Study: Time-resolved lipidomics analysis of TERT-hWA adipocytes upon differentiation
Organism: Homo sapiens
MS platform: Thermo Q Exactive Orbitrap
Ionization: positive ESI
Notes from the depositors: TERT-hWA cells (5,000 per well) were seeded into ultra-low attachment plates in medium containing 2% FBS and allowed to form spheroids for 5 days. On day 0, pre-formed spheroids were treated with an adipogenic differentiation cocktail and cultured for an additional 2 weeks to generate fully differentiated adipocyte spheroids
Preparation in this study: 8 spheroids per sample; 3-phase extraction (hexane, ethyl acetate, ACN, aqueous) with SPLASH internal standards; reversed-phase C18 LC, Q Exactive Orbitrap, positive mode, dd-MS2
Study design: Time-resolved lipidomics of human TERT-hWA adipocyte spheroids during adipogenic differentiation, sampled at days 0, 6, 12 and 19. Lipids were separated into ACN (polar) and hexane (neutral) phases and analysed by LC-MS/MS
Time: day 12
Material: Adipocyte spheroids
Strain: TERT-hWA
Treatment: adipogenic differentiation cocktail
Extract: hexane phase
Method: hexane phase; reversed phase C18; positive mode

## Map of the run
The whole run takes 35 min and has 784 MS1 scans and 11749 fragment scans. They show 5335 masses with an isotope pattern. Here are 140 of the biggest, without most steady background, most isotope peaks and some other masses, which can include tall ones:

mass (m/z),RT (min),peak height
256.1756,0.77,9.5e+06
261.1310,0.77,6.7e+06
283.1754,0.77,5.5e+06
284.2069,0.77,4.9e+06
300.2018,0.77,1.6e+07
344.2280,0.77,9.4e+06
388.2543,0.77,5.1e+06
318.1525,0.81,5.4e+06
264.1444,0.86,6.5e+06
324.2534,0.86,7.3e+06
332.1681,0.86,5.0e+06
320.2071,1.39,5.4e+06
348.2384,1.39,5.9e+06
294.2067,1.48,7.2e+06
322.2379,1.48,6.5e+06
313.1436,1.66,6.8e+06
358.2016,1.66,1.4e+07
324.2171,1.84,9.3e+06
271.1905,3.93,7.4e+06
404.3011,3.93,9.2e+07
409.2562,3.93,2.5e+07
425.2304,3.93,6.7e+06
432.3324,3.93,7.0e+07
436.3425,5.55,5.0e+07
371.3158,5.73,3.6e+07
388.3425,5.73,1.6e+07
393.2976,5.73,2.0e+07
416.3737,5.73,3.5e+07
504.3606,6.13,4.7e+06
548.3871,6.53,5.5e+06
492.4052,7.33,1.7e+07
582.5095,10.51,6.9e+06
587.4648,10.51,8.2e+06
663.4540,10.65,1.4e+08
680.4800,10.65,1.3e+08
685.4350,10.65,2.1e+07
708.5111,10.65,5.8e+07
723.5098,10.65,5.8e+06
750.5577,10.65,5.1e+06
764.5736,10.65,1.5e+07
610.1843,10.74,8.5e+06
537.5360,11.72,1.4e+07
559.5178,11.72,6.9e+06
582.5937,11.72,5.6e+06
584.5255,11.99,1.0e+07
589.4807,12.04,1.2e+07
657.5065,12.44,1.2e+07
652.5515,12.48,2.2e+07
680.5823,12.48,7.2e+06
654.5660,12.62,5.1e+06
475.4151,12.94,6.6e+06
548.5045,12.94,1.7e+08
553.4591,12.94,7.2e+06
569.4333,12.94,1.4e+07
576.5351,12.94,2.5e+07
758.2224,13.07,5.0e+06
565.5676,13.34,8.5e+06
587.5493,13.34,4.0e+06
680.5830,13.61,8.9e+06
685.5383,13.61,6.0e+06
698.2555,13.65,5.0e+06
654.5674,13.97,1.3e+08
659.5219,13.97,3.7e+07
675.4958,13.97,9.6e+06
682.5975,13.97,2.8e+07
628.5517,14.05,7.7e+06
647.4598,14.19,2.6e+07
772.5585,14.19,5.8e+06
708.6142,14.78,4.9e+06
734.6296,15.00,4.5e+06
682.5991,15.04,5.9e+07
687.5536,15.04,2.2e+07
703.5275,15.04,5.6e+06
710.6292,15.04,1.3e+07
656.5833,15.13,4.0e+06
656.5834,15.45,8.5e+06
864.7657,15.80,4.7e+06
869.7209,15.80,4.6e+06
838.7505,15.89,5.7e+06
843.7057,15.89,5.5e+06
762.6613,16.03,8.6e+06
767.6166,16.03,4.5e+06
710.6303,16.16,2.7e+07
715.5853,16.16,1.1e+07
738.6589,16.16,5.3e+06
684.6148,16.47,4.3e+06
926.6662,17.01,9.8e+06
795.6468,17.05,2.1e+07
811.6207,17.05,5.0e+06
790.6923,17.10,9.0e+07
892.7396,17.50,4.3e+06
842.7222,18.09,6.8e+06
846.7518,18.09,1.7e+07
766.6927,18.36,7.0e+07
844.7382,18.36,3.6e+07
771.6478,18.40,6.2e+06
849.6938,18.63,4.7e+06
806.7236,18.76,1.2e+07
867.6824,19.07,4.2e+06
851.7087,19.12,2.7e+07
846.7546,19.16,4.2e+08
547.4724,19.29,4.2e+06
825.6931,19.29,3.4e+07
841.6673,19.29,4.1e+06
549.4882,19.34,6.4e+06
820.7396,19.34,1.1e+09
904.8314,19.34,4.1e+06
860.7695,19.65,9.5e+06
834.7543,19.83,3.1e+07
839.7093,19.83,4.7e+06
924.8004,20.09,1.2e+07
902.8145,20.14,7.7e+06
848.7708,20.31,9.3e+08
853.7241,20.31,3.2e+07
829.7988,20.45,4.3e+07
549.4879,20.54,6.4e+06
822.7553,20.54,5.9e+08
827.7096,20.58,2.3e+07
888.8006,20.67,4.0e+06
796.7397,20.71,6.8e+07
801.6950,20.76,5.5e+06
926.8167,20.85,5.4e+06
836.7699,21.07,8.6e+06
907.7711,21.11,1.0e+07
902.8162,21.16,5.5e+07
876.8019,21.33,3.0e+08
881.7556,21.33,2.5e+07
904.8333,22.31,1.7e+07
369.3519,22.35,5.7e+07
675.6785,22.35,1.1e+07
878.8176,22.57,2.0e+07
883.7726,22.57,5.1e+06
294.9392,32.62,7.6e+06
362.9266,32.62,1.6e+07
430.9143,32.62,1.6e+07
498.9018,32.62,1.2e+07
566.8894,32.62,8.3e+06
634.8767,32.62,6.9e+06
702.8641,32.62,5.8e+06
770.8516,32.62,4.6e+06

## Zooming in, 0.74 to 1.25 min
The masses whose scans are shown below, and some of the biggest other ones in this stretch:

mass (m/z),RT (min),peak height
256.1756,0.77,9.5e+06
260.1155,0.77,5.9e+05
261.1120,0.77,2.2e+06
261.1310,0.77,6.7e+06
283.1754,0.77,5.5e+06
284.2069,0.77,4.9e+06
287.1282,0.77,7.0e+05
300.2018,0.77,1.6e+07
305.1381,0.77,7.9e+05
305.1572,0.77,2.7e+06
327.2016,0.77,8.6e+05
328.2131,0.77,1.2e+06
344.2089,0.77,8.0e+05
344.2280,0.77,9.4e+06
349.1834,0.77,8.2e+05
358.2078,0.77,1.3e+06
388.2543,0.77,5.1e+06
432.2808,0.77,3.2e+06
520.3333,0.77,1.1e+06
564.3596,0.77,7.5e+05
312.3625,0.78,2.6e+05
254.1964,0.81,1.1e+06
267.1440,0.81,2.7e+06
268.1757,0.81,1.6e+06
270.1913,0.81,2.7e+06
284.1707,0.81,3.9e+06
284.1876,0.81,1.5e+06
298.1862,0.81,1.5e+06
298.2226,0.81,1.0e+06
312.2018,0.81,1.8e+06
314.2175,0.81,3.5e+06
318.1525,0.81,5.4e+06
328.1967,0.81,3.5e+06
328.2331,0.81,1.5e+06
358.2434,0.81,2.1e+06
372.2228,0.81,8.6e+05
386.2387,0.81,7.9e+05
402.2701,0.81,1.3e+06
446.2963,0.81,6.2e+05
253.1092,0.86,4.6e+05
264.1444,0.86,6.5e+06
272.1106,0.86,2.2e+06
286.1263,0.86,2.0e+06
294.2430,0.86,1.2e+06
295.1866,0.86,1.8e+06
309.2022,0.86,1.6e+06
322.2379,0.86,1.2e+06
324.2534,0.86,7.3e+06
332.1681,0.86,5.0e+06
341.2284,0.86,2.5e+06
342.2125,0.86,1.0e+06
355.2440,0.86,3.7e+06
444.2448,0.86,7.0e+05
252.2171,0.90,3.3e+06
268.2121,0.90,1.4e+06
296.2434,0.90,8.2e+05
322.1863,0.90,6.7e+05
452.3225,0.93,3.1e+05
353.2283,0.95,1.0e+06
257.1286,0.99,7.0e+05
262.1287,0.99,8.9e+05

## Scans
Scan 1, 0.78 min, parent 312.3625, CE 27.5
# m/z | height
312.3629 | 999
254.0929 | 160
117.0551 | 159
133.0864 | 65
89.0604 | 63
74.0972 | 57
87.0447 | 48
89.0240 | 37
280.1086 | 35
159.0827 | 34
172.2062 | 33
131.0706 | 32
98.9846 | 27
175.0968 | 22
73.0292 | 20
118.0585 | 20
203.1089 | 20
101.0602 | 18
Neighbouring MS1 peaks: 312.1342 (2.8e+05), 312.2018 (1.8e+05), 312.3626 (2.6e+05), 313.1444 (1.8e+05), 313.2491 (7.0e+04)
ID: Low-mass fragments fit 172.2062 C11H26N+, 101.0602 C5H9O2+, 89.0604 C4H9O2+, 89.0240 C3H5O3+, 87.0447 C4H7O2+, 74.0972 C4H12N+, 73.0292 C3H5O2+. Commonly read as 89.0604 (polyethylene glycol unit), though other structures fit. The spectrum may be mixed.

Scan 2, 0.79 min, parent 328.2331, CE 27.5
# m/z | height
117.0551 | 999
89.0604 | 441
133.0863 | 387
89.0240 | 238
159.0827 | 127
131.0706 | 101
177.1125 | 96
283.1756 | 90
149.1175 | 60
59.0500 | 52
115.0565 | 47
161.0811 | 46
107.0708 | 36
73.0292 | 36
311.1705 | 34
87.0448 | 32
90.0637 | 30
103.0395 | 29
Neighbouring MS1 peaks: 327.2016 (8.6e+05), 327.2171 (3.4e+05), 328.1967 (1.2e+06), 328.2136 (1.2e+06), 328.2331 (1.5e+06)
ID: Best ion formula, uncertain: C14H34NO7+. (p = 0.59) The spectrum may be mixed.
Peaks:
  59.0500 = C3H7O+
  89.0240 = C3H5O3+
  89.0604 = C4H9O2+
  117.0551 = C5H9O3+
  131.0706 = C6H11O3+
  133.0863 = C6H13O3+
  149.1175 = C7H17O3+ (C7H17NO4 lost)
  161.0811 = C7H13O4+
  177.1125 = C8H17O4+
  283.1756 = C12H27O7+ (C2H7N lost)

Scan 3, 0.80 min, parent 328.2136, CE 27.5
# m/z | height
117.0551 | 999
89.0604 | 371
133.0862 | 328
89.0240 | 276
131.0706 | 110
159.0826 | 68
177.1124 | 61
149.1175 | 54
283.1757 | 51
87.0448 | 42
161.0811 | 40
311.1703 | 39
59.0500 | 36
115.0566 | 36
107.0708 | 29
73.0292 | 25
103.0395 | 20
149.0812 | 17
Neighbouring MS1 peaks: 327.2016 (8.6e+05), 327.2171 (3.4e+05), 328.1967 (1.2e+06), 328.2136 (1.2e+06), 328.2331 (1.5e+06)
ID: Low-mass fragments fit 149.1175 C7H17O3+, 131.0706 C6H11O3+, 117.0551 C5H9O3+, 89.0604 C4H9O2+, 89.0240 C3H5O3+. Commonly read as 89.0604 (polyethylene glycol unit), though other structures fit. Tentative formulas, best first: C17H30NO5+ 0.13. The spectrum may be mixed.

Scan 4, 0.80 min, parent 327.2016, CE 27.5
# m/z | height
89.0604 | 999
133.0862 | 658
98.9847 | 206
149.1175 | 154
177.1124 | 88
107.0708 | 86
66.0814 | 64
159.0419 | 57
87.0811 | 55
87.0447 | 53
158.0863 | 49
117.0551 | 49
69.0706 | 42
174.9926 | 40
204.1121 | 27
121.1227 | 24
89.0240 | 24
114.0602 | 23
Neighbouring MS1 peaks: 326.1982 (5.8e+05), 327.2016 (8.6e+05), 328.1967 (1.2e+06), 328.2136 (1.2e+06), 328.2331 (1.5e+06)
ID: [M+H]+ of C14H30O8: heptaethylene glycol, OCCOCCOCCOCCOCCOCCOCCO. (p = 0.93). Likely class: Organooxygen compounds.
Peaks:
  69.0706 = C5H9+
  87.0447 = C4H7O2+
  87.0811 = C5H11O+
  89.0604 = C4H9O2+ (*CCOCCO)
  107.0708 = C4H11O3+ (*OCCOCCO)
  117.0551 = C5H9O3+
  133.0862 = C6H13O3+ (*CCOCCOCCO)
  149.1175 = C7H17O3+ (C7H14O5 lost)
  177.1124 = C8H17O4+ (*CCOCCOCCOCCO)
Structure candidates for C14H30O8 [M+H]+, most likely first:
  heptaethylene glycol, OCCOCCOCCOCCOCCOCCOCCO (0.93)
  something else (0.07)

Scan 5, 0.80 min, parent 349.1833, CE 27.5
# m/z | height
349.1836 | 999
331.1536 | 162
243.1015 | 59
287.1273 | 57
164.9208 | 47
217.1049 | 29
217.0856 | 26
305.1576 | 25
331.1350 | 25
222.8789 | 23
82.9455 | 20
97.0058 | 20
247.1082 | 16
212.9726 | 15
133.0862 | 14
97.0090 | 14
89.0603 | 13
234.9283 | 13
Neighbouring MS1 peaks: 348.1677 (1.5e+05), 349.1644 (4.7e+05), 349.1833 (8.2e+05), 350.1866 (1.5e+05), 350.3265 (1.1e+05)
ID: Comes out with scan 4, and together they fit one molecule, C14H30O8, as [M+H]+ there and [M+Na]+ here. So this ion is probably C14H30NaO8+.

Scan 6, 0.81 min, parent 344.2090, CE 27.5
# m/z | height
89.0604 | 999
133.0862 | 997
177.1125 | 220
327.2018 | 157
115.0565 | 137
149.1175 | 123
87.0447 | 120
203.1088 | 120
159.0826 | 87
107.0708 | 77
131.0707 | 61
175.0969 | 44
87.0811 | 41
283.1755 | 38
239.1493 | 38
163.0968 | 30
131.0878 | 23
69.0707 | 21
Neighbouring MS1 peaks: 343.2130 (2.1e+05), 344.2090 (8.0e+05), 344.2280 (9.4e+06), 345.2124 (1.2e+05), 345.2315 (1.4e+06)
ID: Best ion formula, uncertain: C14H32NO8+. What was isolated is the M+2 isotope of that ion. (p = 0.71) The spectrum may be mixed.

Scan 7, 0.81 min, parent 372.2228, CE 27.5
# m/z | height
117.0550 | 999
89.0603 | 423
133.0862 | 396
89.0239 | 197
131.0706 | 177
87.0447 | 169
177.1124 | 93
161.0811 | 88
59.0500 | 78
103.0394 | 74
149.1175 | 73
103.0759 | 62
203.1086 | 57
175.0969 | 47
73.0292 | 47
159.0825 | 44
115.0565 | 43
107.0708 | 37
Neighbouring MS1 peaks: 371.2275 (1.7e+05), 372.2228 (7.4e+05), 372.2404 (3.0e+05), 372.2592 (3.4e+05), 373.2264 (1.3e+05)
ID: [M+NH4]+ of C15H30O9, probably COC(=O)COCCOCCOCCOCCOCCOCCO. (p = 0.71) Likely class: Carboxylic acids and derivatives. The spectrum may be mixed.
Peaks:
  59.0500 = C3H7O+
  73.0292 = C3H5O2+
  87.0447 = C4H7O2+
  89.0239 = C3H5O3+
  89.0603 = C4H9O2+ (*CCOCCO)
  103.0394 = C4H7O3+
  103.0759 = C5H11O2+
  117.0550 = C5H9O3+
  131.0706 = C6H11O3+
  133.0862 = C6H13O3+ (*CCOCCOCCO)
  149.1175 = C7H17O3+
  161.0811 = C7H13O4+
  175.0969 = C8H15O4+
  177.1124 = C8H17O4+ (*CCOCCOCCOCCO)
  203.1086 = C13H15O2+
Structure candidates for C15H30O9 [M+NH4]+, most likely first:
  COC(=O)COCCOCCOCCOCCOCCOCCO (0.71)
  O=C(O)CCOCCOCCOCCOCCOCCOCCO (0.05)
  something else (0.24)

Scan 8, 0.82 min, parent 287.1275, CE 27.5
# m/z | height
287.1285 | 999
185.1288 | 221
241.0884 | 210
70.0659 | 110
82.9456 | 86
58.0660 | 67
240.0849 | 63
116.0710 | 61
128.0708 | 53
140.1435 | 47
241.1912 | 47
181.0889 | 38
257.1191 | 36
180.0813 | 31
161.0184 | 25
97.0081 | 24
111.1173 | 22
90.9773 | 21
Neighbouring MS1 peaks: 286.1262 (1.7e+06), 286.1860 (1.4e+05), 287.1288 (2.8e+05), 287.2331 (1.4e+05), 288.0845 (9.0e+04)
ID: Low-mass fragments fit 140.1435 C9H18N+, 116.0710 C5H10NO2+, 111.1173 C8H15+, 70.0659 C4H8N+, 58.0660 C3H8N+. Commonly read as 70.0659 (proline immonium), though other structures fit. The spectrum may be mixed.

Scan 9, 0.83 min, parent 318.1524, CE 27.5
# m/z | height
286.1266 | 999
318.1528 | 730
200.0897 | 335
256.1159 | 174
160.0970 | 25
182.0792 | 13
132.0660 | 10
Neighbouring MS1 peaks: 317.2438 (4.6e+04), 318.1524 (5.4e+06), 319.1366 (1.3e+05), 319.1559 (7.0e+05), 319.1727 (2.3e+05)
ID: Precursor loses CH4O to 286.1266. Tentative formulas, best first: C12H25NNaO7+ 0.59. If right, neutral C12H25NO7, [M+Na]+. Assuming C12H25NNaO7+: fragments: 286.1266 C11H21NNaO6+, 256.1159 C10H19NNaO5+, 200.0897 C7H15NNaO4+.

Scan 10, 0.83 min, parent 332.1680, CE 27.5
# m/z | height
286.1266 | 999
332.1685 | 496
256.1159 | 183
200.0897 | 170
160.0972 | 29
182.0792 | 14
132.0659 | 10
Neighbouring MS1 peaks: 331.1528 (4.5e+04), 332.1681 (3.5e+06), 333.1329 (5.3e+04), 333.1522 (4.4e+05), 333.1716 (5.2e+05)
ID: Best ion formula, uncertain: C13H27NNaO7+. This ion alone may not settle the call. (p = 0.88).
Peaks:
  200.0897 = C7H15NNaO4+ (C6H12O3 lost)
  256.1159 = C10H19NNaO5+ (C3H8O2 lost)
  286.1266 = C11H21NNaO6+ (C2H6O lost)
  332.1685 = C13H27NNaO7+ (precursor)

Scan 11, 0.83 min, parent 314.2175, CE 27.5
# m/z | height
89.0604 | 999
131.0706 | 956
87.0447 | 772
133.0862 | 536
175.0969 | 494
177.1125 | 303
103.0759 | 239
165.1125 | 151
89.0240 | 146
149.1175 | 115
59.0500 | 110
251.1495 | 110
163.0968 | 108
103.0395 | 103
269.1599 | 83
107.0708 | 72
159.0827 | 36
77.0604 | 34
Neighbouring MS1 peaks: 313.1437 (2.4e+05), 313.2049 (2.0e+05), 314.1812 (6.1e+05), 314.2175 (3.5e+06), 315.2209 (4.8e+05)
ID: Ion C13H32NO7+, likely [M+NH4]+ of C13H28O7; structure open. (p = 0.74).
Peaks:
  59.0500 = C3H7O+
  87.0447 = C4H7O2+
  89.0240 = C3H5O3+
  89.0604 = C4H9O2+
  103.0395 = C4H7O3+
  103.0759 = C5H11O2+
  107.0708 = C4H11O3+
  131.0706 = C6H11O3+
  133.0862 = C6H13O3+
  149.1175 = C7H17O3+ (C6H15NO4 lost)
  163.0968 = C7H15O4+
  165.1125 = C7H17O4+ (C6H15NO3 lost)
  251.1495 = C11H23O6+
  269.1599 = C11H25O7+ (C2H7N lost)

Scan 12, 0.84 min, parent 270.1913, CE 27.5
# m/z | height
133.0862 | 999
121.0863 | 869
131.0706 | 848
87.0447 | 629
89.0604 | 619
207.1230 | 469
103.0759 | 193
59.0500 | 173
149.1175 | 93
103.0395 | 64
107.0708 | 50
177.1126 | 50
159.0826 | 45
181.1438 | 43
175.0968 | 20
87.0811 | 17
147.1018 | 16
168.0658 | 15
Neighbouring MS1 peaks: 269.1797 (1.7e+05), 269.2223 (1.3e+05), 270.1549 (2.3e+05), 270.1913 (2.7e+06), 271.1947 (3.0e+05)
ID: Ion C11H28NO6+, likely [M+NH4]+ of C11H24O6; structure open. (p = 0.89).
Peaks:
  59.0500 = C3H7O+
  87.0447 = C4H7O2+
  89.0604 = C4H9O2+
  103.0395 = C4H7O3+
  103.0759 = C5H11O2+
  107.0708 = C4H11O3+ (C7H17NO3 lost)
  121.0863 = C5H13O3+ (C6H15NO3 lost)
  131.0706 = C6H11O3+
  133.0862 = C6H13O3+
  149.1175 = C7H17O3+ (C4H11NO3 lost)
  177.1126 = C8H17O4+
  207.1230 = C9H19O5+

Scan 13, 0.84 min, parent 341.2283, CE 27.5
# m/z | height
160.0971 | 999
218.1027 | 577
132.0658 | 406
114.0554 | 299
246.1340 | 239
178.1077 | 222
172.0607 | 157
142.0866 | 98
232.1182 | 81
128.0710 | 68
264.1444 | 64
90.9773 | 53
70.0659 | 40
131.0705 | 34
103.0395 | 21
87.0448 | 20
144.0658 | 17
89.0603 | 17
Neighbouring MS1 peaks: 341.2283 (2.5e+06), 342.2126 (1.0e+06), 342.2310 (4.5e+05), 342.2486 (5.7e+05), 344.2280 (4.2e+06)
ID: Best ion formula, uncertain: C14H33N2O7+. This ion alone may not settle the call. (p = 0.82).
Peaks:
  70.0659 = C4H8N+
  114.0554 = C5H8NO2+
  128.0710 = C6H10NO2+
  132.0658 = C5H10NO3+
  142.0866 = C7H12NO2+
  160.0971 = C7H14NO3+
  172.0607 = C7H10NO4+
  178.1077 = C7H16NO4+ (C7H17NO3 lost)
  246.1340 = C11H20NO5+
  264.1444 = C11H22NO6+

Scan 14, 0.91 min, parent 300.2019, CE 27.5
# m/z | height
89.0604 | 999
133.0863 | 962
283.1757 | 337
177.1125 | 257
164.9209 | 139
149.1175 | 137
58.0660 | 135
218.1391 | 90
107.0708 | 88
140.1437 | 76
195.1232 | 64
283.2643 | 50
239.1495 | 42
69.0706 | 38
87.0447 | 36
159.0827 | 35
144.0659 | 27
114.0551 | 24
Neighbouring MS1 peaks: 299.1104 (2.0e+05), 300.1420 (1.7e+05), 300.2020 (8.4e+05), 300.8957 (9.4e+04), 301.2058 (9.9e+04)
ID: [M+NH4]+ of C12H26O7: Hexaethylene glycol, OCCOCCOCCOCCOCCOCCO. (p = 0.91).
Peaks:
  89.0604 = C4H9O2+ (*CCOCCO)
  107.0708 = C4H11O3+ (*OCCOCCO)
  133.0863 = C6H13O3+ (*CCOCCOCCO)
  149.1175 = C7H17O3+ (C5H13NO4 lost)
  195.1232 = C8H19O5+ (*OCCOCCOCCOCCO)
  218.1391 = C10H20NO4+
  239.1495 = C10H23O6+ (*OCCOCCOCCOCCOCCO)
  283.1757 = C12H27O7+ (NH3 lost)
Structure candidates for C12H26O7 [M+NH4]+, most likely first:
  Hexaethylene glycol, OCCOCCOCCOCCOCCOCCO (0.91)
  something else (0.09)

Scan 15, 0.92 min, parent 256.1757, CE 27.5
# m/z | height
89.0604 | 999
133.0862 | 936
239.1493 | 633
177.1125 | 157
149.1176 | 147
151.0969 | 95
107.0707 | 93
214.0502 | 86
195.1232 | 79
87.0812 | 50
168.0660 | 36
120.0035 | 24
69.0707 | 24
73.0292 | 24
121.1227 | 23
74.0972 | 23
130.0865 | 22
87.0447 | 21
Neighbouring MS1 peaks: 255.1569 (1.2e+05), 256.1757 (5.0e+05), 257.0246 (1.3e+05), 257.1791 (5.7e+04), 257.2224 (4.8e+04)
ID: [M+NH4]+ of C10H22O6, probably pentaethylene glycol, OCCOCCOCCOCCOCCO. (p = 0.90). Likely class: Organooxygen compounds.
Peaks:
  87.0812 = C5H11O+
  89.0604 = C4H9O2+ (*CCOCCO)
  107.0707 = C4H11O3+ (*OCCOCCO)
  133.0862 = C6H13O3+ (*CCOCCOCCO)
  149.1176 = C7H17O3+ (C3H9NO3 lost)
  151.0969 = C6H15O4+ (*OCCOCCOCCO)
  177.1125 = C8H17O4+ (*CCOCCOCCOCCO)
  195.1232 = C8H19O5+ (*OCCOCCOCCOCCO)
  239.1493 = C10H23O6+ (NH3 lost)
Structure candidates for C10H22O6 [M+NH4]+, most likely first:
  pentaethylene glycol, OCCOCCOCCOCCOCCO (0.90)
  something else (0.10)

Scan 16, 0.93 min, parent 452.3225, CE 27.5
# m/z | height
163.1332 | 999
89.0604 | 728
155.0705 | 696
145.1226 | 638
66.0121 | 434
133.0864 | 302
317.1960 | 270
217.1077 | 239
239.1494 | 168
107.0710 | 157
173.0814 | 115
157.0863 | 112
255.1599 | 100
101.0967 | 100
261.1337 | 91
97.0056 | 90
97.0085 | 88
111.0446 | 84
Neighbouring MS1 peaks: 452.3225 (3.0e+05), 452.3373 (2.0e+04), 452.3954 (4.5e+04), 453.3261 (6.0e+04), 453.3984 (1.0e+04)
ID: [M+NH4]+ of C22H42O8, probably Bis[2-(2-butoxyethoxy)ethyl] hexandioate, CCCCOCCOCCOC(=O)CCCCC(=O)OCCOCCOCCCC. (p = 0.70).
Peaks:
  89.0604 = C4H9O2+
  101.0967 = C6H13O+ (*CCOCCCC)
  107.0710 = C4H11O3+
  111.0446 = C6H7O2+
  133.0864 = C6H13O3+
  145.1226 = C8H17O2+ (*CCOCCOCCCC)
  155.0705 = C8H11O3+
  157.0863 = C8H13O3+
  163.1332 = C8H19O3+ (*OCCOCCOCCCC)
  173.0814 = C8H13O4+
  217.1077 = C10H17O5+
  239.1494 = C10H23O6+
Structure candidates for C22H42O8 [M+NH4]+, most likely first:
  Bis[2-(2-butoxyethoxy)ethyl] hexandioate, CCCCOCCOCCOC(=O)CCCCC(=O)OCCOCCOCCCC (0.70)
  something else (0.30)

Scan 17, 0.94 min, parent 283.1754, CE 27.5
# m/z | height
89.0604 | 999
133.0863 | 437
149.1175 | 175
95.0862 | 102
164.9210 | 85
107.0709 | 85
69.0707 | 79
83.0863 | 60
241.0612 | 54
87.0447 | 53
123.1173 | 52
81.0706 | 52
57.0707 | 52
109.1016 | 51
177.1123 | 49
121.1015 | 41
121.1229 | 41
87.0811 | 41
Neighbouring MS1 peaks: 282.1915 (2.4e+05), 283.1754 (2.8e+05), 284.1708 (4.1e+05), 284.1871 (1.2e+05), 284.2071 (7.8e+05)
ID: Elutes with scan 14, and together they fit one molecule, C12H26O7, as [M+NH4]+ there and [M+H]+ here. [M+H]+ of C12H26O7, probably Hexaethylene glycol, OCCOCCOCCOCCOCCOCCO. (p = 0.81).
Peaks:
  57.0707 = C4H9+
  69.0707 = C5H9+
  81.0706 = C6H9+
  83.0863 = C6H11+
  87.0447 = C4H7O2+
  87.0811 = C5H11O+ (C7H16O6 lost)
  89.0604 = C4H9O2+ (*CCOCCO)
  95.0862 = C7H11+
  107.0709 = C4H11O3+ (*OCCOCCO)
  109.1016 = C8H13+
  121.1015 = C9H13+
  123.1173 = C9H15+
  133.0863 = C6H13O3+ (*CCOCCOCCO)
  149.1175 = C7H17O3+ (C5H10O4 lost)
  177.1123 = C8H17O4+ (*CCOCCOCCOCCO)
Structure candidates for C12H26O7 [M+H]+, most likely first:
  Hexaethylene glycol, OCCOCCOCCOCCOCCOCCO (0.81)
  something else (0.19)

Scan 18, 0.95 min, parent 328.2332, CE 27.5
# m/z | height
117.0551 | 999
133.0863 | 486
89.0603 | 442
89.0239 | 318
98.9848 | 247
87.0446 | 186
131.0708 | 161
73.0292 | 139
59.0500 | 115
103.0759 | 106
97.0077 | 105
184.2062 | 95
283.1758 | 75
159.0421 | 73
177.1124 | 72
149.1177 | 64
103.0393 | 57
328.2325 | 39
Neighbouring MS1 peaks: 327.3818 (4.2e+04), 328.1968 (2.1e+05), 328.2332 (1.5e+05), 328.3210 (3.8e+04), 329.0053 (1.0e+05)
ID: Best ion formula, uncertain: C14H34NO7+. (p = 0.59) The spectrum may be mixed.
Peaks:
  59.0500 = C3H7O+
  73.0292 = C3H5O2+
  87.0446 = C4H7O2+
  89.0239 = C3H5O3+
  89.0603 = C4H9O2+
  103.0393 = C4H7O3+
  103.0759 = C5H11O2+
  117.0551 = C5H9O3+
  131.0708 = C6H11O3+
  133.0863 = C6H13O3+
  149.1177 = C7H17O3+ (C7H17NO4 lost)
  177.1124 = C8H17O4+
  184.2062 = C12H26N+
  283.1758 = C12H27O7+ (C2H7N lost)
  328.2325 = C14H34NO7+ (precursor)

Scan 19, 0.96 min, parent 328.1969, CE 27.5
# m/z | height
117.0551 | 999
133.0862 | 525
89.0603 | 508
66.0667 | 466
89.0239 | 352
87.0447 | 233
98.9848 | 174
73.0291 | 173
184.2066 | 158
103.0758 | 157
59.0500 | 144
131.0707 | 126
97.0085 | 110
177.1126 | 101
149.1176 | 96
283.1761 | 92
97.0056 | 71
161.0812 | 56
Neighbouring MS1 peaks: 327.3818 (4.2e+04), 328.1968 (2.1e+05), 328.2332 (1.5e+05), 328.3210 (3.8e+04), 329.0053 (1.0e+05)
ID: Ion C13H30NO8+, likely [M+NH4]+ of C13H26O8; structure open. (p = 0.94).
Peaks:
  59.0500 = C3H7O+
  73.0291 = C3H5O2+
  87.0447 = C4H7O2+
  89.0239 = C3H5O3+
  89.0603 = C4H9O2+
  103.0758 = C5H11O2+
  117.0551 = C5H9O3+
  131.0707 = C6H11O3+
  133.0862 = C6H13O3+ (C7H17NO5 lost)
  149.1176 = C7H17O3+ (C6H13NO5 lost)
  161.0812 = C7H13O4+
  177.1126 = C8H17O4+ (C5H13NO4 lost)
  283.1761 = C12H27O7+ (CH3NO lost)
Structure candidates for C13H26O8 [M+NH4]+, most likely first:
  O=COCCOCCOCCOCCOCCOCCO (0.33)
  CCOC(=O)OCCOCCOCCOCCOCCO (in silico) (0.06)
  COC(=O)COCCOCCOCCOCCOCCO (0.04)
  something else (0.57)

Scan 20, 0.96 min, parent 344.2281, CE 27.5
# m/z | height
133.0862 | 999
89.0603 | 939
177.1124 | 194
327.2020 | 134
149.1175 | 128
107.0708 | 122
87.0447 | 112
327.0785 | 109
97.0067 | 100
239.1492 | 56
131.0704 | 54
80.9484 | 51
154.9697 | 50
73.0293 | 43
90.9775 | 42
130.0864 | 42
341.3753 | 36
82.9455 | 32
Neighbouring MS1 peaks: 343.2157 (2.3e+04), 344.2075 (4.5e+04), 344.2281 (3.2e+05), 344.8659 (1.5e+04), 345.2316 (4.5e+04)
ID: Comes out with scan 4, and together they fit one molecule, C14H30O8, as [M+H]+ there and [M+NH4]+ here. [M+NH4]+ of C14H30O8: heptaethylene glycol, OCCOCCOCCOCCOCCOCCOCCO. (p = 0.92).
Peaks:
  73.0293 = C3H5O2+
  87.0447 = C4H7O2+
  89.0603 = C4H9O2+ (*CCOCCO)
  107.0708 = C4H11O3+ (*OCCOCCO)
  131.0704 = C6H11O3+
  133.0862 = C6H13O3+ (*CCOCCOCCO)
  149.1175 = C7H17O3+ (C7H17NO5 lost)
  177.1124 = C8H17O4+ (*CCOCCOCCOCCO)
  239.1492 = C10H23O6+ (*OCCOCCOCCOCCOCCO)
  327.2020 = C14H31O8+ (NH3 lost)
Structure candidates for C14H30O8 [M+NH4]+, most likely first:
  heptaethylene glycol, OCCOCCOCCOCCOCCOCCOCCO (0.92)
  something else (0.08)

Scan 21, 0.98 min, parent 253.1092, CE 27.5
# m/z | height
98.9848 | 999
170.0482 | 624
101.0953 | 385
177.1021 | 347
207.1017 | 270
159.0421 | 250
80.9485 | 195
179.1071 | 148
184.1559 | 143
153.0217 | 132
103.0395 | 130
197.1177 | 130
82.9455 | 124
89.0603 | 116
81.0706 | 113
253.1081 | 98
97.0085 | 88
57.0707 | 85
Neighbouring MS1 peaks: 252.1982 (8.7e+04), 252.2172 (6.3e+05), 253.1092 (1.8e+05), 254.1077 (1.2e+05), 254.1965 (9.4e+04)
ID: Reads as multiply charged ion. This ion alone may not settle the call. (p = 0.90) The spectrum may be mixed.

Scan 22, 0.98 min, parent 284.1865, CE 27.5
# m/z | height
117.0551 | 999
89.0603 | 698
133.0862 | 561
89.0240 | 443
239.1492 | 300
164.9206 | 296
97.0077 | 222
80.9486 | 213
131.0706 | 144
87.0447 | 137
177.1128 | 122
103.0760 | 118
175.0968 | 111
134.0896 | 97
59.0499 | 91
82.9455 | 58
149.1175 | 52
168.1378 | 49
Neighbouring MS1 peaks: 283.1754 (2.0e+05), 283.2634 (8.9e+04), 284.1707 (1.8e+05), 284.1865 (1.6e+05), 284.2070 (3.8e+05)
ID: Best ion formula, uncertain: C15H26NO4+. The call may need more than this one scan. (p = 0.60) The spectrum may be mixed.
Peaks:
  59.0499 = C3H7O+
  87.0447 = C4H7O2+ (C11H19NO2 lost)
  89.0240 = C3H5O3+ (C12H21NO lost)
  103.0760 = C5H11O2+ (C10H15NO2 lost)
  117.0551 = C5H9O3+ (C10H17NO lost)
  131.0706 = C6H11O3+ (C9H15NO lost)
  149.1175 = C7H17O3+ (C8H9NO lost)
  175.0968 = C8H15O4+ (C7H11N lost)

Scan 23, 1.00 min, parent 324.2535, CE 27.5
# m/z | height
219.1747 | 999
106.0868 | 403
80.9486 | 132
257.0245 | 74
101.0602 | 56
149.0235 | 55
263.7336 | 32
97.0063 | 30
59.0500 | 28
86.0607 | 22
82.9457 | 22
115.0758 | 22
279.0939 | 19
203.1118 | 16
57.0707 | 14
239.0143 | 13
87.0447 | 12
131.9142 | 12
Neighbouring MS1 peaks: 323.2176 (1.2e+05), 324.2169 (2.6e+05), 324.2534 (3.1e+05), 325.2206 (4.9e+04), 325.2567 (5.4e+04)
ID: Ion C19H34NO3+, likely [M+H]+ of C19H33NO3; structure open. (p = 0.84) Likely class: Benzene and substituted derivatives. The spectrum may be mixed.
Peaks:
  101.0602 = C5H9O2+
  106.0868 = C4H12NO2+
  219.1747 = C15H23O+ (C4H11NO2 lost)
Structure candidates for C19H33NO3 [M+H]+, most likely first:
  4-[[bis(2-hydroxyethyl)amino]methyl]-2,6-ditert-butylphenol, CC(C)(C)c1cc(CN(CCO)CCO)cc(C(C)(C)C)c1O (0.48)
  2-[[bis(2-hydroxyethyl)amino]methyl]-4,6-ditert-butylphenol, CC(C)(C)c1cc(CN(CCO)CCO)c(O)c(C(C)(C)C)c1 (0.05)
  something else (0.47)

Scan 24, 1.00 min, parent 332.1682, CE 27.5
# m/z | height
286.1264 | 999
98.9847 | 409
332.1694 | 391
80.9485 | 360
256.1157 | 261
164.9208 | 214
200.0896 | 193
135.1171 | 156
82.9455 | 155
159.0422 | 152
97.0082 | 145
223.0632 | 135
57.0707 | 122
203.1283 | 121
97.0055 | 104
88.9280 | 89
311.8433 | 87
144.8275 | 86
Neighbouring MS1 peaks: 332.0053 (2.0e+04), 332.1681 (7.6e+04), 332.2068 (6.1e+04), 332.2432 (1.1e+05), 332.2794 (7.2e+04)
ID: Composition C13H27NNaO7+; not identified further. This ion alone may not settle the call. (p = 0.90).
Peaks:
  57.0707 = C4H9+
  135.1171 = C10H15+
  200.0896 = C7H15NNaO4+ (C6H12O3 lost)
  203.1283 = C10H19O4+ (C3H8NNaO3 lost)
  256.1157 = C10H19NNaO5+ (C3H8O2 lost)
  286.1264 = C11H21NNaO6+ (C2H6O lost)
  332.1694 = C13H27NNaO7+ (precursor)

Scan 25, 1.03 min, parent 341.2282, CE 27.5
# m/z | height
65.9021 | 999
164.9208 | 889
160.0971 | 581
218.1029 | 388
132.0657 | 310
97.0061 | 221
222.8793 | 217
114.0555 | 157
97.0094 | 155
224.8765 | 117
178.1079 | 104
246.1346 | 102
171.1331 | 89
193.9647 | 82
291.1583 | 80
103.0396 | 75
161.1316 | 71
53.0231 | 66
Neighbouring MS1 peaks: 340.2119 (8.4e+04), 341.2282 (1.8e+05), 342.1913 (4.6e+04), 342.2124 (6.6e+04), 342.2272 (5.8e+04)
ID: Best ion formula, uncertain: C14H33N2O7+. This ion alone may not settle the call. Some main peaks are unassigned, so the spectrum may be mixed.

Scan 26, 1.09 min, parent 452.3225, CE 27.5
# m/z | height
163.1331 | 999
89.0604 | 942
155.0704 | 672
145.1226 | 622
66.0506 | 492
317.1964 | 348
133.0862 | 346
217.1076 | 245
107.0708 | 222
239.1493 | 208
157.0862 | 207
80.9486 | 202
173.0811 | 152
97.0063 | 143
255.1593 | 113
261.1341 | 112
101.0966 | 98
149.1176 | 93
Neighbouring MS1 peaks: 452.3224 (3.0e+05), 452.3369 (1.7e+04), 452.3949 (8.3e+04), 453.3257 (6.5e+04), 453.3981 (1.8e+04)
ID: [M+NH4]+ of C22H42O8, probably Bis[2-(2-butoxyethoxy)ethyl] hexandioate, CCCCOCCOCCOC(=O)CCCCC(=O)OCCOCCOCCCC. (p = 0.70).
Peaks:
  89.0604 = C4H9O2+
  101.0966 = C6H13O+ (*CCOCCCC)
  107.0708 = C4H11O3+
  133.0862 = C6H13O3+
  145.1226 = C8H17O2+ (*CCOCCOCCCC)
  149.1176 = C7H17O3+
  155.0704 = C8H11O3+
  157.0862 = C8H13O3+
  163.1331 = C8H19O3+ (*OCCOCCOCCCC)
  173.0811 = C8H13O4+
  217.1076 = C10H17O5+
  239.1493 = C10H23O6+
Structure candidates for C22H42O8 [M+NH4]+, most likely first:
  Bis[2-(2-butoxyethoxy)ethyl] hexandioate, CCCCOCCOCCOC(=O)CCCCC(=O)OCCOCCOCCCC (0.70)
  something else (0.30)

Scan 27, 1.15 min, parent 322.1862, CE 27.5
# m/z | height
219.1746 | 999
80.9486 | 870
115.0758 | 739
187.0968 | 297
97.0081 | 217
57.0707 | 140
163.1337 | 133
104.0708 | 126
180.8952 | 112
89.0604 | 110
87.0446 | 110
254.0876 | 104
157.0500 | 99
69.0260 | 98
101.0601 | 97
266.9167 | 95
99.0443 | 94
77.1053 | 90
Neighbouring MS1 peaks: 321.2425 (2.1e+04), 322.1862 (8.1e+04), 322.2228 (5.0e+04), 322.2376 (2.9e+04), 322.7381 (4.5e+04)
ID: Best ion formula, uncertain: C14H28NO7+. The call may need more than this one scan. Some main peaks are unassigned, so the spectrum may be mixed. The spectrum may be mixed.

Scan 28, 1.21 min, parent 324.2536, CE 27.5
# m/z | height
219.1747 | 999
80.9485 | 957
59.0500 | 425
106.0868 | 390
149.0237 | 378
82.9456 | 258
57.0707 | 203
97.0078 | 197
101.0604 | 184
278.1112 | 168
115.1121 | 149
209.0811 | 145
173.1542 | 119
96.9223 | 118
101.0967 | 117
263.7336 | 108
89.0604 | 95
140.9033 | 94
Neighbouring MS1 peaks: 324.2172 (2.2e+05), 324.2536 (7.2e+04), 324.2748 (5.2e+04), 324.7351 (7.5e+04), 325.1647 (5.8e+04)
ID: Tentatively 4-[[bis(2-hydroxyethyl)amino]methyl]-2,6-ditert-butylphenol, CC(C)(C)c1cc(CN(CCO)CCO)cc(C(C)(C)C)c1O (C19H33NO3, [M+H]+). (p = 0.63) The spectrum may be mixed.
Peaks:
  57.0707 = C4H9+
  59.0500 = C3H7O+
  101.0604 = C5H9O2+
  101.0967 = C6H13O+
  106.0868 = C4H12NO2+
  115.1121 = C7H15O+
  173.1542 = C10H21O2+ (C9H13NO lost)
  219.1747 = C15H23O+ (C4H11NO2 lost)
Structure candidates for C19H33NO3 [M+H]+, most likely first:
  4-[[bis(2-hydroxyethyl)amino]methyl]-2,6-ditert-butylphenol, CC(C)(C)c1cc(CN(CCO)CCO)cc(C(C)(C)C)c1O (0.63)
  2-[[bis(2-hydroxyethyl)amino]methyl]-4,6-ditert-butylphenol, CC(C)(C)c1cc(CN(CCO)CCO)c(O)c(C(C)(C)C)c1 (0.05)
  something else (0.32)

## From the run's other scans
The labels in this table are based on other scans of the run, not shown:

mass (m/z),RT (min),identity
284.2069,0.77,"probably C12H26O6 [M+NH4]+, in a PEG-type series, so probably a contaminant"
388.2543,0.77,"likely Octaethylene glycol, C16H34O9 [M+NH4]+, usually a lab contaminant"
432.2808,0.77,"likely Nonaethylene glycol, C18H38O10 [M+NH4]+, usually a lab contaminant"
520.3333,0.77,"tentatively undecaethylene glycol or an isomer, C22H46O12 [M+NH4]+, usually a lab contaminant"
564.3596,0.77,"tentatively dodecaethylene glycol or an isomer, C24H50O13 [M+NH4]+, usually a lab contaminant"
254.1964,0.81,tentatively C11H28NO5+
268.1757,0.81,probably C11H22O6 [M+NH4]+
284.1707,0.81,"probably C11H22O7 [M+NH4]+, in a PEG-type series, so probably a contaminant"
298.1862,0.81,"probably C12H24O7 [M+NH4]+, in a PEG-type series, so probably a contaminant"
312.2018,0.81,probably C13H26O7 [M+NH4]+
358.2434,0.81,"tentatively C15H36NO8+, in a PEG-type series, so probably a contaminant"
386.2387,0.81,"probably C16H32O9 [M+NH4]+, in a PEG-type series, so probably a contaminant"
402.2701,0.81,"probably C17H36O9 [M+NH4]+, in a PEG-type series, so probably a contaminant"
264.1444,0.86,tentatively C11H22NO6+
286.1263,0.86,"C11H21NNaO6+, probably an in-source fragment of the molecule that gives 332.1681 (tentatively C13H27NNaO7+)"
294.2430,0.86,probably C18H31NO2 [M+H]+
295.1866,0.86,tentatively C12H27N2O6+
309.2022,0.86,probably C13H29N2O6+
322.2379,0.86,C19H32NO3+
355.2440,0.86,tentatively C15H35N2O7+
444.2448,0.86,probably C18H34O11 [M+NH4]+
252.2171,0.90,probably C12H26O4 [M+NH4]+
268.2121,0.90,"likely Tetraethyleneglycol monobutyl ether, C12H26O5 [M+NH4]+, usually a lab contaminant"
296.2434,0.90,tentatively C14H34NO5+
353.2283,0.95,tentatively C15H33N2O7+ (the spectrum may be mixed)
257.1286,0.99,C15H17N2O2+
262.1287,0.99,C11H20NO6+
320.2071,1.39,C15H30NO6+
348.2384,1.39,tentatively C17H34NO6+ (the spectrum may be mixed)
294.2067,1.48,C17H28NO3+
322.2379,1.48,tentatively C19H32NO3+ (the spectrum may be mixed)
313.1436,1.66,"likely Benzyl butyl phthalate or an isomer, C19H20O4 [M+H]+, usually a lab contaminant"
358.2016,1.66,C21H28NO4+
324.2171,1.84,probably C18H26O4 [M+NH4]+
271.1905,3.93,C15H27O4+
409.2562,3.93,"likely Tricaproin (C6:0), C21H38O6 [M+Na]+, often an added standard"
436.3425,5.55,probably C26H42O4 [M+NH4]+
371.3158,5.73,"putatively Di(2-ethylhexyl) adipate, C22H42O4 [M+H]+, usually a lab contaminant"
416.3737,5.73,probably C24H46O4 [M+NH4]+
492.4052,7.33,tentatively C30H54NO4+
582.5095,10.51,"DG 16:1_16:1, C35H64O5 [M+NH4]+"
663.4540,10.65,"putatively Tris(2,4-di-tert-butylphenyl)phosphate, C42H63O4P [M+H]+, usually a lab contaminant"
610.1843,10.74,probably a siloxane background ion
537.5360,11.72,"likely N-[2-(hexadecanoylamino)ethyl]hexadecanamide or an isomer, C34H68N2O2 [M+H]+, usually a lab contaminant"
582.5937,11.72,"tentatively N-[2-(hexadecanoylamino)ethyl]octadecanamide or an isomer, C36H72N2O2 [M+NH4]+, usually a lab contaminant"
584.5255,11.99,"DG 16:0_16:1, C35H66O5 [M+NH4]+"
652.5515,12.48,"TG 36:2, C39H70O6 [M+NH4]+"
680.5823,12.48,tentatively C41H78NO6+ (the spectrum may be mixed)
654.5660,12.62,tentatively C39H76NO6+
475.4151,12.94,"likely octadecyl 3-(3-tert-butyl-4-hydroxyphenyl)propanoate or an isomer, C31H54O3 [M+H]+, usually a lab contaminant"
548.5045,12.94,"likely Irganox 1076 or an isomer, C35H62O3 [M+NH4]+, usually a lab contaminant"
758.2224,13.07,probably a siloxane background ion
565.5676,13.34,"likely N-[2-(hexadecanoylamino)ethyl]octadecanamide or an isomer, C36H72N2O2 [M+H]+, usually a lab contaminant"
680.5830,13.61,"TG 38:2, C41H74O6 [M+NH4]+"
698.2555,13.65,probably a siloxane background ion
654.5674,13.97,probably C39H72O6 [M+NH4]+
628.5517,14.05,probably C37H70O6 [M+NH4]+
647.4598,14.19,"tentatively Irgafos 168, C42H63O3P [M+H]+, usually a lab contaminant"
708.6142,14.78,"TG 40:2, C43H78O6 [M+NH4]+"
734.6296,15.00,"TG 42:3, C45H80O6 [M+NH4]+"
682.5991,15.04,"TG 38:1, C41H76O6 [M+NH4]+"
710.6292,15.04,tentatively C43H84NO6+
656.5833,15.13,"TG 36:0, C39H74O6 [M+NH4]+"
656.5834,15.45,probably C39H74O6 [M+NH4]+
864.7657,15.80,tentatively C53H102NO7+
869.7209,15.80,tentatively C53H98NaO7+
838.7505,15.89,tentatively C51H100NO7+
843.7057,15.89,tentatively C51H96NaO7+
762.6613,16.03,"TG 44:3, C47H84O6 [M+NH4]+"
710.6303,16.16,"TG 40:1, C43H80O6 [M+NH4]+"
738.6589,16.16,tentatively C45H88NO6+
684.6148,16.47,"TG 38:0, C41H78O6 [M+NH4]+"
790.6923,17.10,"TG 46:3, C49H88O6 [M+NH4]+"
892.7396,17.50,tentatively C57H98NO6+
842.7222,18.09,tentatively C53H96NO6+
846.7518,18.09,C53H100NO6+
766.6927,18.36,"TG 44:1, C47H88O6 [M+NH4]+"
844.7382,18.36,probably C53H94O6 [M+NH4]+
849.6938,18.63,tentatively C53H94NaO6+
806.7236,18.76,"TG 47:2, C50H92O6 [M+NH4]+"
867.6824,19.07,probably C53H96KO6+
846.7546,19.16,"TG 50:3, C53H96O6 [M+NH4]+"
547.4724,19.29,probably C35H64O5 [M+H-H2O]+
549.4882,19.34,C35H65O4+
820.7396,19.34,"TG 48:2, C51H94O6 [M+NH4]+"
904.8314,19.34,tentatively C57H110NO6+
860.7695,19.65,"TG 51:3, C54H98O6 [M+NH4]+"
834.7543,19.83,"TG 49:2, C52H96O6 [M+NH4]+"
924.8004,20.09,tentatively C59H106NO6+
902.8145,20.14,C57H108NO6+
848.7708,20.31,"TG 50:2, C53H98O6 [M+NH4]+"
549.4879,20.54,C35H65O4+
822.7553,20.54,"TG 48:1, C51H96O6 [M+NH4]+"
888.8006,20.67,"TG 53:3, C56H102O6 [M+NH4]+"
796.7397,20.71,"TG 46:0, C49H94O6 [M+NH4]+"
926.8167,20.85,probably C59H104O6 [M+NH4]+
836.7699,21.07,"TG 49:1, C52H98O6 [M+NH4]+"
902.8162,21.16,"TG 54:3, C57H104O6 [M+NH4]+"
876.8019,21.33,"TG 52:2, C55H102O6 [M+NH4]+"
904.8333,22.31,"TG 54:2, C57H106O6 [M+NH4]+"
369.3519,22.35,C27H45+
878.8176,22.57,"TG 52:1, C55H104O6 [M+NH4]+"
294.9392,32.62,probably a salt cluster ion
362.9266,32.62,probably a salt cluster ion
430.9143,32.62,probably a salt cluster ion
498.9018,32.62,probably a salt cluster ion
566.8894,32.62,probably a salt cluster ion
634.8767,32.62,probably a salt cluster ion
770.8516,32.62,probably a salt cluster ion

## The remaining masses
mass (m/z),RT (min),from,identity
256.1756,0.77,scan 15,"likely pentaethylene glycol, C10H22O6 [M+NH4]+, usually a lab contaminant"
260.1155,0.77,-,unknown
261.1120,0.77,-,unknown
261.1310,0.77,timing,"probably [M+Na]+ of the molecule that gives 256.1756 (likely pentaethylene glycol), usually a lab contaminant"
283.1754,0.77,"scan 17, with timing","probably [M+H]+ of the molecule that gives 300.2018 (Hexaethylene glycol), usually a lab contaminant"
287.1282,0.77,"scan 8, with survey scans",probably an isotope peak of 286.1263
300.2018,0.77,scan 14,"Hexaethylene glycol, C12H26O7 [M+NH4]+, usually a lab contaminant"
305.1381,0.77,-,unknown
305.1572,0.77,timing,"probably [M+Na]+ of the molecule that gives 300.2018 (Hexaethylene glycol), usually a lab contaminant"
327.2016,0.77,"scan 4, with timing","probably [M+H]+ of the molecule that gives 344.2280 (heptaethylene glycol), usually a lab contaminant"
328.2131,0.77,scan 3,unknown
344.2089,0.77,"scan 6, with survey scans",probably an isotope peak of 342.2125
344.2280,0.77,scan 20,"heptaethylene glycol, C14H30O8 [M+NH4]+, usually a lab contaminant"
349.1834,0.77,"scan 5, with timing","probably [M+Na]+ of the molecule that gives 344.2280 (heptaethylene glycol), usually a lab contaminant"
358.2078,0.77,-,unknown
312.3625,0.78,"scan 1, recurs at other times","unknown (perhaps background, or a peak's tail)"
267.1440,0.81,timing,"probably [M+H]+ of the molecule that gives 284.1707 (C11H22O7), in a PEG-type series, so probably a contaminant"
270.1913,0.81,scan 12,"probably C11H24O6 [M+NH4]+, in a PEG-type series, so probably a contaminant"
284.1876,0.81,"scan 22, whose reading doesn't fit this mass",unknown
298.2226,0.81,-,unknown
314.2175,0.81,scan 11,"probably C13H28O7 [M+NH4]+, in a PEG-type series, so probably a contaminant"
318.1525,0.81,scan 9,unknown
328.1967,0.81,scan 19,"probably C13H26O8 [M+NH4]+, in a PEG-type series, so probably a contaminant"
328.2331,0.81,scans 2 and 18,"tentatively C14H34NO7+ (the spectrum may be mixed), in a PEG-type series, so probably a contaminant"
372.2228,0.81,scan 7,"likely COC(=O)COCCOCCOCCOCCOCCOCCO, C15H30O9 [M+NH4]+ (the spectrum may be mixed), usually a lab contaminant"
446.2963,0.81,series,"probably an ethoxylated polymer, one of a series 44.026 Da apart in neutral mass"
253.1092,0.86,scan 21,probably a multiply charged ion
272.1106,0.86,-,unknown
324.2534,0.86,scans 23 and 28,"tentatively 4-[[bis(2-hydroxyethyl)amino]methyl]-2,6-ditert-butylphenol, C19H33NO3 [M+H]+ (the spectrum may be mixed), usually a lab contaminant"
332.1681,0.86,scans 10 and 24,tentatively C13H27NNaO7+
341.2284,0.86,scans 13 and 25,tentatively C14H33N2O7+
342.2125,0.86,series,"probably an ethoxylated polymer, one of a series 44.026 Da apart in neutral mass"
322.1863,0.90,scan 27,tentatively C14H28NO7+ (the spectrum may be mixed)
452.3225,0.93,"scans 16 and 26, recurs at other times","likely Bis[2-(2-butoxyethoxy)ethyl] hexandioate, C22H42O8 [M+NH4]+, usually a lab contaminant (perhaps background, or a peak's tail)"
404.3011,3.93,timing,"probably [M+NH4]+ of the molecule that gives 409.2562 (likely Tricaproin (C6:0)), often an added standard"
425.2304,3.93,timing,"probably [M+K]+ of the molecule that gives 409.2562 (likely Tricaproin (C6:0)), often an added standard"
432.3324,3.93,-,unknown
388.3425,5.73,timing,"probably [M+NH4]+ of the molecule that gives 371.3158 (putatively Di(2-ethylhexyl) adipate), usually a lab contaminant"
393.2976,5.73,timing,"probably [M+Na]+ of the molecule that gives 371.3158 (putatively Di(2-ethylhexyl) adipate), usually a lab contaminant"
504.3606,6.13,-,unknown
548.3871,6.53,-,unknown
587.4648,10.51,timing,probably [M+Na]+ of the molecule that gives 582.5095 (DG 16:1_16:1)
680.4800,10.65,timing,"probably [M+NH4]+ of the molecule that gives 663.4540 (putatively Tris(2,4-di-tert-butylphenyl)phosphate), usually a lab contaminant"
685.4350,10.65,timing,"probably [M+Na]+ of the molecule that gives 663.4540 (putatively Tris(2,4-di-tert-butylphenyl)phosphate), usually a lab contaminant"
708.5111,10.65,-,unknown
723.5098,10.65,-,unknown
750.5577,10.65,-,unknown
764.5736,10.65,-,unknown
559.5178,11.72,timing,"probably [M+Na]+ of the molecule that gives 537.5360 (likely N-[2-(hexadecanoylamino)ethyl]hexadecanamide or an isomer), usually a lab contaminant"
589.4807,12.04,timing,probably [M+Na]+ of the molecule that gives 584.5255 (DG 16:0_16:1)
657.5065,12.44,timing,probably [M+Na]+ of the molecule that gives 652.5515 (TG 36:2)
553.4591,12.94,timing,"probably [M+Na]+ of the molecule that gives 548.5045 (likely Irganox 1076 or an isomer), usually a lab contaminant"
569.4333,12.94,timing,"probably [M+K]+ of the molecule that gives 548.5045 (likely Irganox 1076 or an isomer), usually a lab contaminant"
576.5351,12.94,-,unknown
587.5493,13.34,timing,"probably [M+Na]+ of the molecule that gives 565.5676 (likely N-[2-(hexadecanoylamino)ethyl]octadecanamide or an isomer), usually a lab contaminant"
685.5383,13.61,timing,probably [M+Na]+ of the molecule that gives 680.5830 (TG 38:2)
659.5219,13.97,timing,probably [M+Na]+ of the molecule that gives 654.5674 (C39H72O6)
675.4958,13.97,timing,probably [M+K]+ of the molecule that gives 654.5674 (C39H72O6)
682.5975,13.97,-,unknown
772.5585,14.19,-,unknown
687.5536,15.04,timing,probably [M+Na]+ of the molecule that gives 682.5991 (TG 38:1)
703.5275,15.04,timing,probably [M+K]+ of the molecule that gives 682.5991 (TG 38:1)
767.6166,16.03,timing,probably [M+Na]+ of the molecule that gives 762.6613 (TG 44:3)
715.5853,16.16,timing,probably [M+Na]+ of the molecule that gives 710.6303 (TG 40:1)
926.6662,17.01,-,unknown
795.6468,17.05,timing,probably [M+Na]+ of the molecule that gives 790.6923 (TG 46:3)
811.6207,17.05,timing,probably [M+K]+ of the molecule that gives 790.6923 (TG 46:3)
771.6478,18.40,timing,probably [M+Na]+ of the molecule that gives 766.6927 (TG 44:1)
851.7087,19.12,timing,probably [M+Na]+ of the molecule that gives 846.7546 (TG 50:3)
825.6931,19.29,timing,probably [M+Na]+ of the molecule that gives 820.7396 (TG 48:2)
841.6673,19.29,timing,probably [M+K]+ of the molecule that gives 820.7396 (TG 48:2)
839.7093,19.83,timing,probably [M+Na]+ of the molecule that gives 834.7543 (TG 49:2)
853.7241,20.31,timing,probably [M+Na]+ of the molecule that gives 848.7708 (TG 50:2)
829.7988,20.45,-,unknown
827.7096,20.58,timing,probably [M+Na]+ of the molecule that gives 822.7553 (TG 48:1)
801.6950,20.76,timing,probably [M+Na]+ of the molecule that gives 796.7397 (TG 46:0)
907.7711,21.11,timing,probably [M+Na]+ of the molecule that gives 902.8162 (TG 54:3)
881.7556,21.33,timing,probably [M+Na]+ of the molecule that gives 876.8019 (TG 52:2)
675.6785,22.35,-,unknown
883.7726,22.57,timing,probably [M+Na]+ of the molecule that gives 878.8176 (TG 52:1)
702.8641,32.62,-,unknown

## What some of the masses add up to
- At 0.77 min, 3 masses probably come from one molecule, Hexaethylene glycol (C12H26O7), usually a lab contaminant: 300.2018 [M+NH4]+, 283.1754 [M+H]+ and 305.1572 [M+Na]+.
- At 0.77 min, 2 masses probably come from one molecule, likely pentaethylene glycol (C10H22O6), usually a lab contaminant: 256.1756 [M+NH4]+ and 261.1310 [M+Na]+.
- At 0.77 min, 3 masses probably come from one molecule, heptaethylene glycol (C14H30O8), usually a lab contaminant: 344.2280 [M+NH4]+, 327.2016 [M+H]+ and 349.1834 [M+Na]+.
- At 0.81 min, 2 masses probably come from one molecule, C11H22O7, in a PEG-type series, so probably a contaminant: 284.1707 [M+NH4]+ and 267.1440 [M+H]+.
- At 3.93 min, 3 masses probably come from one molecule, likely Tricaproin (C6:0) (C21H38O6), often an added standard: 409.2562 [M+Na]+, 404.3011 [M+NH4]+ and 425.2304 [M+K]+.
- At 5.73 min, 3 masses probably come from one molecule, putatively Di(2-ethylhexyl) adipate (C22H42O4), usually a lab contaminant: 371.3158 [M+H]+, 393.2976 [M+Na]+ and 388.3425 [M+NH4]+.
- At 10.51 min, 2 masses probably come from one molecule, DG 16:1_16:1 (C35H64O5): 582.5095 [M+NH4]+ and 587.4648 [M+Na]+.
- At 10.65 min, 3 masses probably come from one molecule, putatively Tris(2,4-di-tert-butylphenyl)phosphate (C42H63O4P), usually a lab contaminant: 663.4540 [M+H]+, 685.4350 [M+Na]+ and 680.4800 [M+NH4]+.
- At 11.72 min, 2 masses probably come from one molecule, likely N-[2-(hexadecanoylamino)ethyl]hexadecanamide or an isomer (C34H68N2O2), usually a lab contaminant: 537.5360 [M+H]+ and 559.5178 [M+Na]+.
- At 11.99 min, 2 masses probably come from one molecule, DG 16:0_16:1 (C35H66O5): 584.5255 [M+NH4]+ and 589.4807 [M+Na]+.
- At 12.48 min, 2 masses probably come from one molecule, TG 36:2 (C39H70O6): 652.5515 [M+NH4]+ and 657.5065 [M+Na]+.
- At 12.94 min, 3 masses probably come from one molecule, likely Irganox 1076 or an isomer (C35H62O3), usually a lab contaminant: 548.5045 [M+NH4]+, 553.4591 [M+Na]+ and 569.4333 [M+K]+.
- At 13.34 min, 2 masses probably come from one molecule, likely N-[2-(hexadecanoylamino)ethyl]octadecanamide or an isomer (C36H72N2O2), usually a lab contaminant: 565.5676 [M+H]+ and 587.5493 [M+Na]+.
- At 13.61 min, 2 masses probably come from one molecule, TG 38:2 (C41H74O6): 680.5830 [M+NH4]+ and 685.5383 [M+Na]+.
- At 13.97 min, 3 masses probably come from one molecule, C39H72O6: 654.5674 [M+NH4]+, 659.5219 [M+Na]+ and 675.4958 [M+K]+.
- At 15.04 min, 3 masses probably come from one molecule, TG 38:1 (C41H76O6): 682.5991 [M+NH4]+, 687.5536 [M+Na]+ and 703.5275 [M+K]+.
- At 16.03 min, 2 masses probably come from one molecule, TG 44:3 (C47H84O6): 762.6613 [M+NH4]+ and 767.6166 [M+Na]+.
- At 16.16 min, 2 masses probably come from one molecule, TG 40:1 (C43H80O6): 710.6303 [M+NH4]+ and 715.5853 [M+Na]+.
- At 17.10 min, 3 masses probably come from one molecule, TG 46:3 (C49H88O6): 790.6923 [M+NH4]+, 795.6468 [M+Na]+ and 811.6207 [M+K]+.
- At 18.36 min, 2 masses probably come from one molecule, TG 44:1 (C47H88O6): 766.6927 [M+NH4]+ and 771.6478 [M+Na]+.
- At 19.16 min, 2 masses probably come from one molecule, TG 50:3 (C53H96O6): 846.7546 [M+NH4]+ and 851.7087 [M+Na]+.
- At 19.34 min, 3 masses probably come from one molecule, TG 48:2 (C51H94O6): 820.7396 [M+NH4]+, 825.6931 [M+Na]+ and 841.6673 [M+K]+.
- At 19.83 min, 2 masses probably come from one molecule, TG 49:2 (C52H96O6): 834.7543 [M+NH4]+ and 839.7093 [M+Na]+.
- At 20.31 min, 2 masses probably come from one molecule, TG 50:2 (C53H98O6): 848.7708 [M+NH4]+ and 853.7241 [M+Na]+.
- At 20.54 min, 2 masses probably come from one molecule, TG 48:1 (C51H96O6): 822.7553 [M+NH4]+ and 827.7096 [M+Na]+.
- At 20.71 min, 2 masses probably come from one molecule, TG 46:0 (C49H94O6): 796.7397 [M+NH4]+ and 801.6950 [M+Na]+.
- At 21.16 min, 2 masses probably come from one molecule, TG 54:3 (C57H104O6): 902.8162 [M+NH4]+ and 907.7711 [M+Na]+.
- At 21.33 min, 2 masses probably come from one molecule, TG 52:2 (C55H102O6): 876.8019 [M+NH4]+ and 881.7556 [M+Na]+.
- At 22.57 min, 2 masses probably come from one molecule, TG 52:1 (C55H104O6): 878.8176 [M+NH4]+ and 883.7726 [M+Na]+.